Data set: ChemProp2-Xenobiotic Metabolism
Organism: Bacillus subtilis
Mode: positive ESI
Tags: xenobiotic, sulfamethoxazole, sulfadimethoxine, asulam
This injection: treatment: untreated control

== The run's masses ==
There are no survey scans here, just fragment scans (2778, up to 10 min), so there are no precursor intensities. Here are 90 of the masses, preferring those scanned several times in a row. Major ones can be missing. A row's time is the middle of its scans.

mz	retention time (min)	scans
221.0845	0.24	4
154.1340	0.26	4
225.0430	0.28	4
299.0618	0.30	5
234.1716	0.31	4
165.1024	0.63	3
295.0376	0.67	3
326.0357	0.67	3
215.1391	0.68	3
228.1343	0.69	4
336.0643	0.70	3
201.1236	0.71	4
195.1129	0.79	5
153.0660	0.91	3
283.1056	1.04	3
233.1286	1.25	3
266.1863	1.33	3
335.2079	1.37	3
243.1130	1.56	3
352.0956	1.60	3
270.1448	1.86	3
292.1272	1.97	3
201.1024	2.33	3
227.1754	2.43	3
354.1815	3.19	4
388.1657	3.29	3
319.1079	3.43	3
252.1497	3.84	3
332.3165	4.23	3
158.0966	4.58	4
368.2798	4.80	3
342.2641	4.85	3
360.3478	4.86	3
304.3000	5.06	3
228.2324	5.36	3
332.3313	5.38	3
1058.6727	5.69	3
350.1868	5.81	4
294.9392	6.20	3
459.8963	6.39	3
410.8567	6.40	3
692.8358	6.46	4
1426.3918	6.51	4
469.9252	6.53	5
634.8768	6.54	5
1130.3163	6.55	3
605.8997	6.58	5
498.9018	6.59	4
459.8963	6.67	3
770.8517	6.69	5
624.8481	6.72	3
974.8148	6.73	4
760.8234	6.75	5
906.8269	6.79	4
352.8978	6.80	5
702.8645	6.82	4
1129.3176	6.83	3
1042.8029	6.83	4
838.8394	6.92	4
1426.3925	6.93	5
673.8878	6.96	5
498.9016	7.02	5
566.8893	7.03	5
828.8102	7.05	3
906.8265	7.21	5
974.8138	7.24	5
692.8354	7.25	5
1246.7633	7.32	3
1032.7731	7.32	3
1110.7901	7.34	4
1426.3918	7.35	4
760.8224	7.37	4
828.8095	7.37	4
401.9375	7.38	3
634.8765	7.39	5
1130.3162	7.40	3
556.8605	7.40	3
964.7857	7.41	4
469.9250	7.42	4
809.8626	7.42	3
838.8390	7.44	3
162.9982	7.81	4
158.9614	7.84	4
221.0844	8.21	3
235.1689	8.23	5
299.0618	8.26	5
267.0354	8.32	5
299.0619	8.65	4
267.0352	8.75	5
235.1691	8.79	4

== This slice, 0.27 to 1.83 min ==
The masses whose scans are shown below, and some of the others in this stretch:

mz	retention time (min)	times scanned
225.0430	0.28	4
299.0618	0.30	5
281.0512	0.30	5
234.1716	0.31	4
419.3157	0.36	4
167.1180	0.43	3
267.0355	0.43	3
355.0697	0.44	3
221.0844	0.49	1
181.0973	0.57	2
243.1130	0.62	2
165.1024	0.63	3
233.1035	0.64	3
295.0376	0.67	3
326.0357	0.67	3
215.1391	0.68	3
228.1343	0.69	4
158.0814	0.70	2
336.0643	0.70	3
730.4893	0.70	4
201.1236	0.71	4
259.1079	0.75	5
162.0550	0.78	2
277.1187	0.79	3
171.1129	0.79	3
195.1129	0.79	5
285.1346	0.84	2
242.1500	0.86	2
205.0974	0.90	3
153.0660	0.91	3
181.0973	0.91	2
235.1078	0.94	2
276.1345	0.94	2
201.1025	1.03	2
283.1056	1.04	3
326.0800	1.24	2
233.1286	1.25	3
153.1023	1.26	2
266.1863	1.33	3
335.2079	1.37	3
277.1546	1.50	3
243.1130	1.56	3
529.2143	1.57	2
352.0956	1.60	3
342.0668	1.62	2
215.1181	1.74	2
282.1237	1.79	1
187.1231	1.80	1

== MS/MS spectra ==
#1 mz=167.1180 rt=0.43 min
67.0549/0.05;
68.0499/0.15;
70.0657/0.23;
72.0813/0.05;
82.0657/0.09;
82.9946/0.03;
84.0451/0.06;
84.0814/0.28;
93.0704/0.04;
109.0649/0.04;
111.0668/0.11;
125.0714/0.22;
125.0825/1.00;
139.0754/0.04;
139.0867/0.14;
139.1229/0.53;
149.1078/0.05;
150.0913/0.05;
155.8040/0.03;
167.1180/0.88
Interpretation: Ion formula C9H15N2O+; adduct and structure open.
Assigned peaks: 67.0549 C5H7+ | 68.0499 C4H6N+ loss of C5H9NO | 70.0657 C4H8N+ loss of C5H7NO | 72.0813 C4H10N+ loss of C5H5NO | 82.0657 C5H8N+ loss of C4H7NO | 84.0451 C4H6NO+ loss of C5H9N | 84.0814 C5H10N+ loss of C4H5NO | 93.0704 C7H9+ loss of C2H6N2O | 125.0714 C6H9N2O+ loss of C3H6 | 139.0867 C7H11N2O+ loss of C2H4 | 139.1229 C8H15N2+ loss of CO | 149.1078 C9H13N2+ loss of H2O | 150.0913 C9H12NO+ loss of NH3 | 167.1180 C9H15N2O+ (precursor)

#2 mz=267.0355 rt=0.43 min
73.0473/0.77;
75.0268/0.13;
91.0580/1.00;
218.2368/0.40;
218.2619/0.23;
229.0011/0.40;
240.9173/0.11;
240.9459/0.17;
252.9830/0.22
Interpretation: Probably not a sample metabolite as such: iron adduct ion, FeC8H19O4S+. This scan alone may not settle the call.

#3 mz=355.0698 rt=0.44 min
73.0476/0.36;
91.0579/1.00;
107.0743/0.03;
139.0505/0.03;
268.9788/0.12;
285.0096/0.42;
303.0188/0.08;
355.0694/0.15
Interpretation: Likely siloxane background ion.

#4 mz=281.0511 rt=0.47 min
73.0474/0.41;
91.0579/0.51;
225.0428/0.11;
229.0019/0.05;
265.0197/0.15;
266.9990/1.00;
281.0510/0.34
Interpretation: Likely siloxane background ion.

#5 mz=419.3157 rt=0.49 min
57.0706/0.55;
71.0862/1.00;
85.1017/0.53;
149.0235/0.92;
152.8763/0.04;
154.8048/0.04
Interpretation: C26H43O4+; most likely C26H42O4 as [M+H]+. No structure assigned.
Assigned peaks: 57.0706 C4H9+ | 71.0862 C5H11+ | 85.1017 C6H13+ | 149.0235 C8H5O3+

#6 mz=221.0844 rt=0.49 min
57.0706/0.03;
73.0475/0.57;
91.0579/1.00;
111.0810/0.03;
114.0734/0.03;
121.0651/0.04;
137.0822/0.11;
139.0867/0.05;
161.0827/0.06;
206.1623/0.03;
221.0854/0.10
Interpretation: Likely metal adduct ion.

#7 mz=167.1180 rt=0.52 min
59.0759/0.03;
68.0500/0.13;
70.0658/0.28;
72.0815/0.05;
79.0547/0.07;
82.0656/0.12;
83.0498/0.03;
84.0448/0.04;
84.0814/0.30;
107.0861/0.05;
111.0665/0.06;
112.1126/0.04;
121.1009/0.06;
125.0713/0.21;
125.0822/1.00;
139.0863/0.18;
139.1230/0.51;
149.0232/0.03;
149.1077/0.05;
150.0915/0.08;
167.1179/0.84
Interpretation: Ion formula C9H15N2O+; adduct and structure open.
Assigned peaks: 68.0500 C4H6N+ loss of C5H9NO | 70.0658 C4H8N+ loss of C5H7NO | 72.0815 C4H10N+ loss of C5H5NO | 79.0547 C6H7+ loss of C3H8N2O | 82.0656 C5H8N+ loss of C4H7NO | 84.0448 C4H6NO+ loss of C5H9N | 84.0814 C5H10N+ loss of C4H5NO | 107.0861 C8H11+ loss of CH4N2O | 125.0713 C6H9N2O+ loss of C3H6 | 139.0863 C7H11N2O+ loss of C2H4 | 139.1230 C8H15N2+ loss of CO | 149.1077 C9H13N2+ loss of H2O | 150.0915 C9H12NO+ loss of NH3 | 167.1179 C9H15N2O+ (precursor)

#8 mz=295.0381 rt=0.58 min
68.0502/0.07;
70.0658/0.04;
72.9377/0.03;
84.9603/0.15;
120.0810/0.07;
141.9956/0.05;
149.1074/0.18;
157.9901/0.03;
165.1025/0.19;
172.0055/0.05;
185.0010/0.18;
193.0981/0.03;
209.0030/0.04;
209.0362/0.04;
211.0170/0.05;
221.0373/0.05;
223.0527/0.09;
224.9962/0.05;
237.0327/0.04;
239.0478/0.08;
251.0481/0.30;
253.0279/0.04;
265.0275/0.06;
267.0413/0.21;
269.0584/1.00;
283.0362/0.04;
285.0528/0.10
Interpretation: Probably not a sample metabolite as such: iron adduct ion, FeC11H15N2O4+.

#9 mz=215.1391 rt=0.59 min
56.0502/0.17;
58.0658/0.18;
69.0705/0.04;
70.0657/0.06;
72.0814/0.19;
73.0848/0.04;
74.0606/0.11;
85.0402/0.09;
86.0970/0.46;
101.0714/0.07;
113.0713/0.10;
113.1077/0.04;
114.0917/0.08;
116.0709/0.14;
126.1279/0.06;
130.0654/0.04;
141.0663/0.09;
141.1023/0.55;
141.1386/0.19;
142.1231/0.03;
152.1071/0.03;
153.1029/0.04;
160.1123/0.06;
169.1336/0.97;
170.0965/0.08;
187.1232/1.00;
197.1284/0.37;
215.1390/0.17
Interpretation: C10H19N2O3+; most likely C10H18N2O3 as [M+H]+. No structure assigned.
Ranked candidates for C10H18N2O3 [M+H]+: CC(C)CC1NC(=O)C(C(C)O)NC1=O (16%) | 3-butan-2-yl-6-(1-hydroxyethyl)piperazine-2,5-dione, CCC(C)C1NC(=O)C(C(C)O)NC1=O (in silico) (10%) | not listed (74%)
Assigned peaks: 56.0502 C3H6N+ | 58.0658 C3H8N+ | 70.0657 C4H8N+ | 72.0814 C4H10N+ | 74.0606 C3H8NO+ | 85.0402 C3H5N2O+ | 86.0970 C5H12N+ | 101.0714 C4H9N2O+ | 113.0713 C5H9N2O+ | 113.1077 C6H13N2+ | 114.0917 C6H12NO+ | 116.0709 C5H10NO2+ loss of C5H9NO | 126.1279 C8H16N+ loss of C2H3NO3 | 130.0654 C9H8N+ | 141.0663 C6H9N2O2+ loss of C4H10O | 141.1023 C7H13N2O+ loss of C3H6O2 | 141.1386 C8H17N2+ loss of C2H2O3 | 169.1336 C9H17N2O+ loss of CH2O2 | 197.1284 C10H17N2O2+ loss of H2O | 215.1390 C10H19N2O3+ (precursor)

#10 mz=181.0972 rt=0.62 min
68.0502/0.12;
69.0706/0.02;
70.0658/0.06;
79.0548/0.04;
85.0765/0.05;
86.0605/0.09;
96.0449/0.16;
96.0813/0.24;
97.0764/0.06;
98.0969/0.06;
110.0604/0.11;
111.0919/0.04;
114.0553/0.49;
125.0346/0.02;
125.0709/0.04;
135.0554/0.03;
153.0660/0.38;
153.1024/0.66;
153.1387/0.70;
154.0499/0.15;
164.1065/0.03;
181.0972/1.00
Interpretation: Ion formula C9H13N2O2+; adduct and structure open.
Assigned peaks: 68.0502 C4H6N+ | 70.0658 C4H8N+ | 79.0548 C6H7+ | 85.0765 C4H9N2+ loss of C5H4O2 | 86.0605 C4H8NO+ loss of C5H5NO | 96.0449 C5H6NO+ loss of C4H7NO | 96.0813 C6H10N+ loss of C3H3NO2 | 97.0764 C5H9N2+ loss of C4H4O2 | 98.0969 C6H12N+ loss of C3HNO2 | 110.0604 C6H8NO+ loss of C3H5NO | 111.0919 C6H11N2+ loss of C3H2O2 | 114.0553 C5H8NO2+ loss of C4H5N | 125.0709 C6H9N2O+ loss of C3H4O | 153.0660 C7H9N2O2+ loss of C2H4 | 153.1024 C8H13N2O+ loss of CO | 181.0972 C9H13N2O2+ (precursor)

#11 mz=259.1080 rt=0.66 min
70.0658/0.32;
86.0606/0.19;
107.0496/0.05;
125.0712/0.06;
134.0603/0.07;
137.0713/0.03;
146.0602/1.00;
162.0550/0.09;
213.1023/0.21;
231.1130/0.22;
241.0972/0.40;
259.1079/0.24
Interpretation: C14H15N2O3+; most likely C14H14N2O3 as [M+H]+. No structure assigned.
Ranked candidates for C14H14N2O3 [M+H]+: O=C1NC(=Cc2ccc(O)cc2)C(=O)N2CCCC12 (in silico) (13%) | O=C1C(=Cc2ccccc2)NC(=O)C2(O)CCCN12 (3%) | not listed (84%)
Assigned peaks: 70.0658 C4H8N+ | 86.0606 C4H8NO+ | 107.0496 C7H7O+ | 125.0712 C6H9N2O+ | 134.0603 C8H8NO+ | 146.0602 C9H8NO+ | 162.0550 C9H8NO2+ loss of C5H7NO | 213.1023 C13H13N2O+ loss of CH2O2 | 231.1130 C13H15N2O2+ loss of CO | 241.0972 C14H13N2O2+ loss of H2O | 259.1079 C14H15N2O3+ (precursor)

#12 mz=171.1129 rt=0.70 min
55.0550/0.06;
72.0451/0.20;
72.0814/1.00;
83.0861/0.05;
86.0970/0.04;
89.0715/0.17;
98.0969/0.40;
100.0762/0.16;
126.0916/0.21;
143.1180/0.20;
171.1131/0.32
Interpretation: C8H15N2O2+; most likely C8H14N2O2 as [M+H]+. No structure assigned.
Ranked candidates for C8H14N2O2 [M+H]+: 2-methyl-5-propan-2-yl-2,5-dihydropyrazine-3,6-diol, CC1N=C(O)C(C(C)C)N=C1O (42%) | 3-methyl-6-propylpiperazine-2,5-dione, CCCC1NC(=O)C(C)NC1=O (7%) | 2-(2-hydroxyethyl)-4-propyl-1,4-dihydroimidazol-5-one, CCCC1N=C(CCO)NC1=O (3%) | not listed (48%)
Assigned peaks: 55.0550 C4H7+ | 72.0451 C3H6NO+ loss of C5H9NO | 72.0814 C4H10N+ loss of C4H5NO2 | 83.0861 C6H11+ loss of C2H4N2O2 | 86.0970 C5H12N+ loss of C3H3NO2 | 89.0715 C3H9N2O+ loss of C5H6O | 98.0969 C6H12N+ loss of C2H3NO2 | 100.0762 C5H10NO+ loss of C3H5NO | 126.0916 C7H12NO+ loss of CH3NO | 143.1180 C7H15N2O+ loss of CO | 171.1131 C8H15N2O2+ (precursor)

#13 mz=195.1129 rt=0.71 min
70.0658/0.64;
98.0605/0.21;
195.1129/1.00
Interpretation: Tentatively O=C1C2CCCN2C(=O)C2CCCN12 or a related isomer (C10H14N2O2, [M+H]+).
Assigned peaks: 70.0658 C4H8N+ | 98.0605 C5H8NO+ loss of C5H7NO | 195.1129 C10H15N2O2+ (precursor)

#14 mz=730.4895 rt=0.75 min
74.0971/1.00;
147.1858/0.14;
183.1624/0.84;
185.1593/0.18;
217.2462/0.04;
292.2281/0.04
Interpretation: Formula candidates: C42H68NO9+, score 0.41. By mass alone: 74.0971 C4H12N+.

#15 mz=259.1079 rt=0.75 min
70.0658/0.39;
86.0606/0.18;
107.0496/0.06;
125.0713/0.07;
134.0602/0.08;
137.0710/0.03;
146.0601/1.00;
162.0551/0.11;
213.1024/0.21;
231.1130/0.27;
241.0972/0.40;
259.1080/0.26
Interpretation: C14H15N2O3+; most likely C14H14N2O3 as [M+H]+. No structure assigned.
Ranked candidates for C14H14N2O3 [M+H]+: O=C1NC(=Cc2ccc(O)cc2)C(=O)N2CCCC12 (in silico) (13%) | O=C1C(=Cc2ccccc2)NC(=O)C2(O)CCCN12 (3%) | not listed (84%)
Assigned peaks: 70.0658 C4H8N+ | 86.0606 C4H8NO+ | 107.0496 C7H7O+ | 125.0713 C6H9N2O+ | 134.0602 C8H8NO+ | 146.0601 C9H8NO+ | 162.0551 C9H8NO2+ loss of C5H7NO | 213.1024 C13H13N2O+ loss of CH2O2 | 231.1130 C13H15N2O2+ loss of CO | 241.0972 C14H13N2O2+ loss of H2O | 259.1080 C14H15N2O3+ (precursor)

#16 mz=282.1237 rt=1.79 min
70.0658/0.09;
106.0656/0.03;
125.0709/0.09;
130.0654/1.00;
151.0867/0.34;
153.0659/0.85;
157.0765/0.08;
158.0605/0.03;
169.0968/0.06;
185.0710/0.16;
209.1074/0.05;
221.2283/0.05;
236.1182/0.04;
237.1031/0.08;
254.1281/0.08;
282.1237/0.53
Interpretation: C16H16N3O2+; most likely C16H15N3O2 as [M+H]+. No structure assigned.
Ranked candidates for C16H15N3O2 [M+H]+: O=C1NC(=Cc2c[nH]c3ccccc23)C(=O)N2CCCC12 (43%) | not listed (57%)
Assigned peaks: 70.0658 C4H8N+ | 125.0709 C6H9N2O+ | 130.0654 C9H8N+ | 151.0867 C8H11N2O+ | 153.0659 C7H9N2O2+ | 157.0765 C10H9N2+ | 185.0710 C11H9N2O+ loss of C5H7NO | 209.1074 C14H13N2+ loss of C2H3NO2 | 237.1031 C15H13N2O+ loss of CH3NO | 282.1237 C16H16N3O2+ (precursor)

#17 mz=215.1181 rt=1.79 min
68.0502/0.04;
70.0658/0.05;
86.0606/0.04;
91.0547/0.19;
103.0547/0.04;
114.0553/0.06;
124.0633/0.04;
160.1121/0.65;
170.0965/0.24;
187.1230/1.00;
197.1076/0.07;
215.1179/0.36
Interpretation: Ion formula C13H15N2O+; adduct and structure open.
Assigned peaks: 68.0502 C4H6N+ | 70.0658 C4H8N+ | 86.0606 C4H8NO+ | 91.0547 C7H7+ | 103.0547 C8H7+ | 160.1121 C11H14N+ loss of C2HNO | 170.0965 C12H12N+ loss of CH3NO | 187.1230 C12H15N2+ loss of CO | 197.1076 C13H13N2+ loss of H2O | 215.1179 C13H15N2O+ (precursor)

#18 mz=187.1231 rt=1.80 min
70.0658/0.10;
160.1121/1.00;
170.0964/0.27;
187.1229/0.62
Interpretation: Ion formula C12H15N2+; adduct and structure open.
Assigned peaks: 70.0658 C4H8N+ | 160.1121 C11H14N+ loss of HCN | 170.0964 C12H12N+ loss of NH3 | 187.1229 C12H15N2+ (precursor)

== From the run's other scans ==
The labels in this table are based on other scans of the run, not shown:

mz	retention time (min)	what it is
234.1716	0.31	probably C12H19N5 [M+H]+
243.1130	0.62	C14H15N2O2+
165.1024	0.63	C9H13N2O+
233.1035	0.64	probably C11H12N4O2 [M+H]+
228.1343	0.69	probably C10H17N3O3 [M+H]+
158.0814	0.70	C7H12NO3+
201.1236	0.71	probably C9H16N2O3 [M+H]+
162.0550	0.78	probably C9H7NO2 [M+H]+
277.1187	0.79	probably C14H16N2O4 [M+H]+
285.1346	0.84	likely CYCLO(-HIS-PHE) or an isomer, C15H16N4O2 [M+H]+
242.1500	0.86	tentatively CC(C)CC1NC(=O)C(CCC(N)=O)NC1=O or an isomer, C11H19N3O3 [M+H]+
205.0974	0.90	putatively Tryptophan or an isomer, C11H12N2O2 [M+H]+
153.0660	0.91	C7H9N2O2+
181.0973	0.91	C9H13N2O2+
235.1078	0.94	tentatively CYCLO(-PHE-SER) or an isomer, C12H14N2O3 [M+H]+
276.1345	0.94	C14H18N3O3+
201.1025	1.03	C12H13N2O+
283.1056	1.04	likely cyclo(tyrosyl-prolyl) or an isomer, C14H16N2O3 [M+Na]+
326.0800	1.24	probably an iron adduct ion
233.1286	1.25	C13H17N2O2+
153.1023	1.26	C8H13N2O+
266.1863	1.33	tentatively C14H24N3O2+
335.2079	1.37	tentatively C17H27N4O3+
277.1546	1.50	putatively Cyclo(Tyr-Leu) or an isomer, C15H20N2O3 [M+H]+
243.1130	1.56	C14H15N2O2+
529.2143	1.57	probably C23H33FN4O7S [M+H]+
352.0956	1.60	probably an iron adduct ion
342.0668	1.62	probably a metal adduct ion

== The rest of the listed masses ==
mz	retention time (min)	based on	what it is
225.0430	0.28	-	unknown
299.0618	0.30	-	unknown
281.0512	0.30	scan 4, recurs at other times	probably a siloxane background ion (perhaps background, or a peak's tail)
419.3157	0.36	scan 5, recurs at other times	probably C26H42O4 [M+H]+ (perhaps background, or a peak's tail)
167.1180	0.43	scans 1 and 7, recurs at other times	C9H15N2O+ (perhaps background, or a peak's tail)
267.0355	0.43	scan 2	probably an iron adduct ion
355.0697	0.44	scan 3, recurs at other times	probably a siloxane background ion (perhaps background, or a peak's tail)
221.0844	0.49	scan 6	probably a metal adduct ion
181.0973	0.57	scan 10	C9H13N2O2+
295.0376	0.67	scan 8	probably an iron adduct ion
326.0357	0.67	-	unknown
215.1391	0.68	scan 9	probably C10H18N2O3 [M+H]+
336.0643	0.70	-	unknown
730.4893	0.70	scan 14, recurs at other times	unknown (perhaps background, or a peak's tail)
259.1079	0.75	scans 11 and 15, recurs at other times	probably C14H14N2O3 [M+H]+ (perhaps background, or a peak's tail)
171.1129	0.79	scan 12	probably C8H14N2O2 [M+H]+
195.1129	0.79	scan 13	tentatively O=C1C2CCCN2C(=O)C2CCCN12 or an isomer, C10H14N2O2 [M+H]+
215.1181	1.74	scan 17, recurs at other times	C13H15N2O+ (perhaps background, or a peak's tail)
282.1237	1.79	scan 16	probably C16H15N3O2 [M+H]+
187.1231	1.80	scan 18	C12H15N2+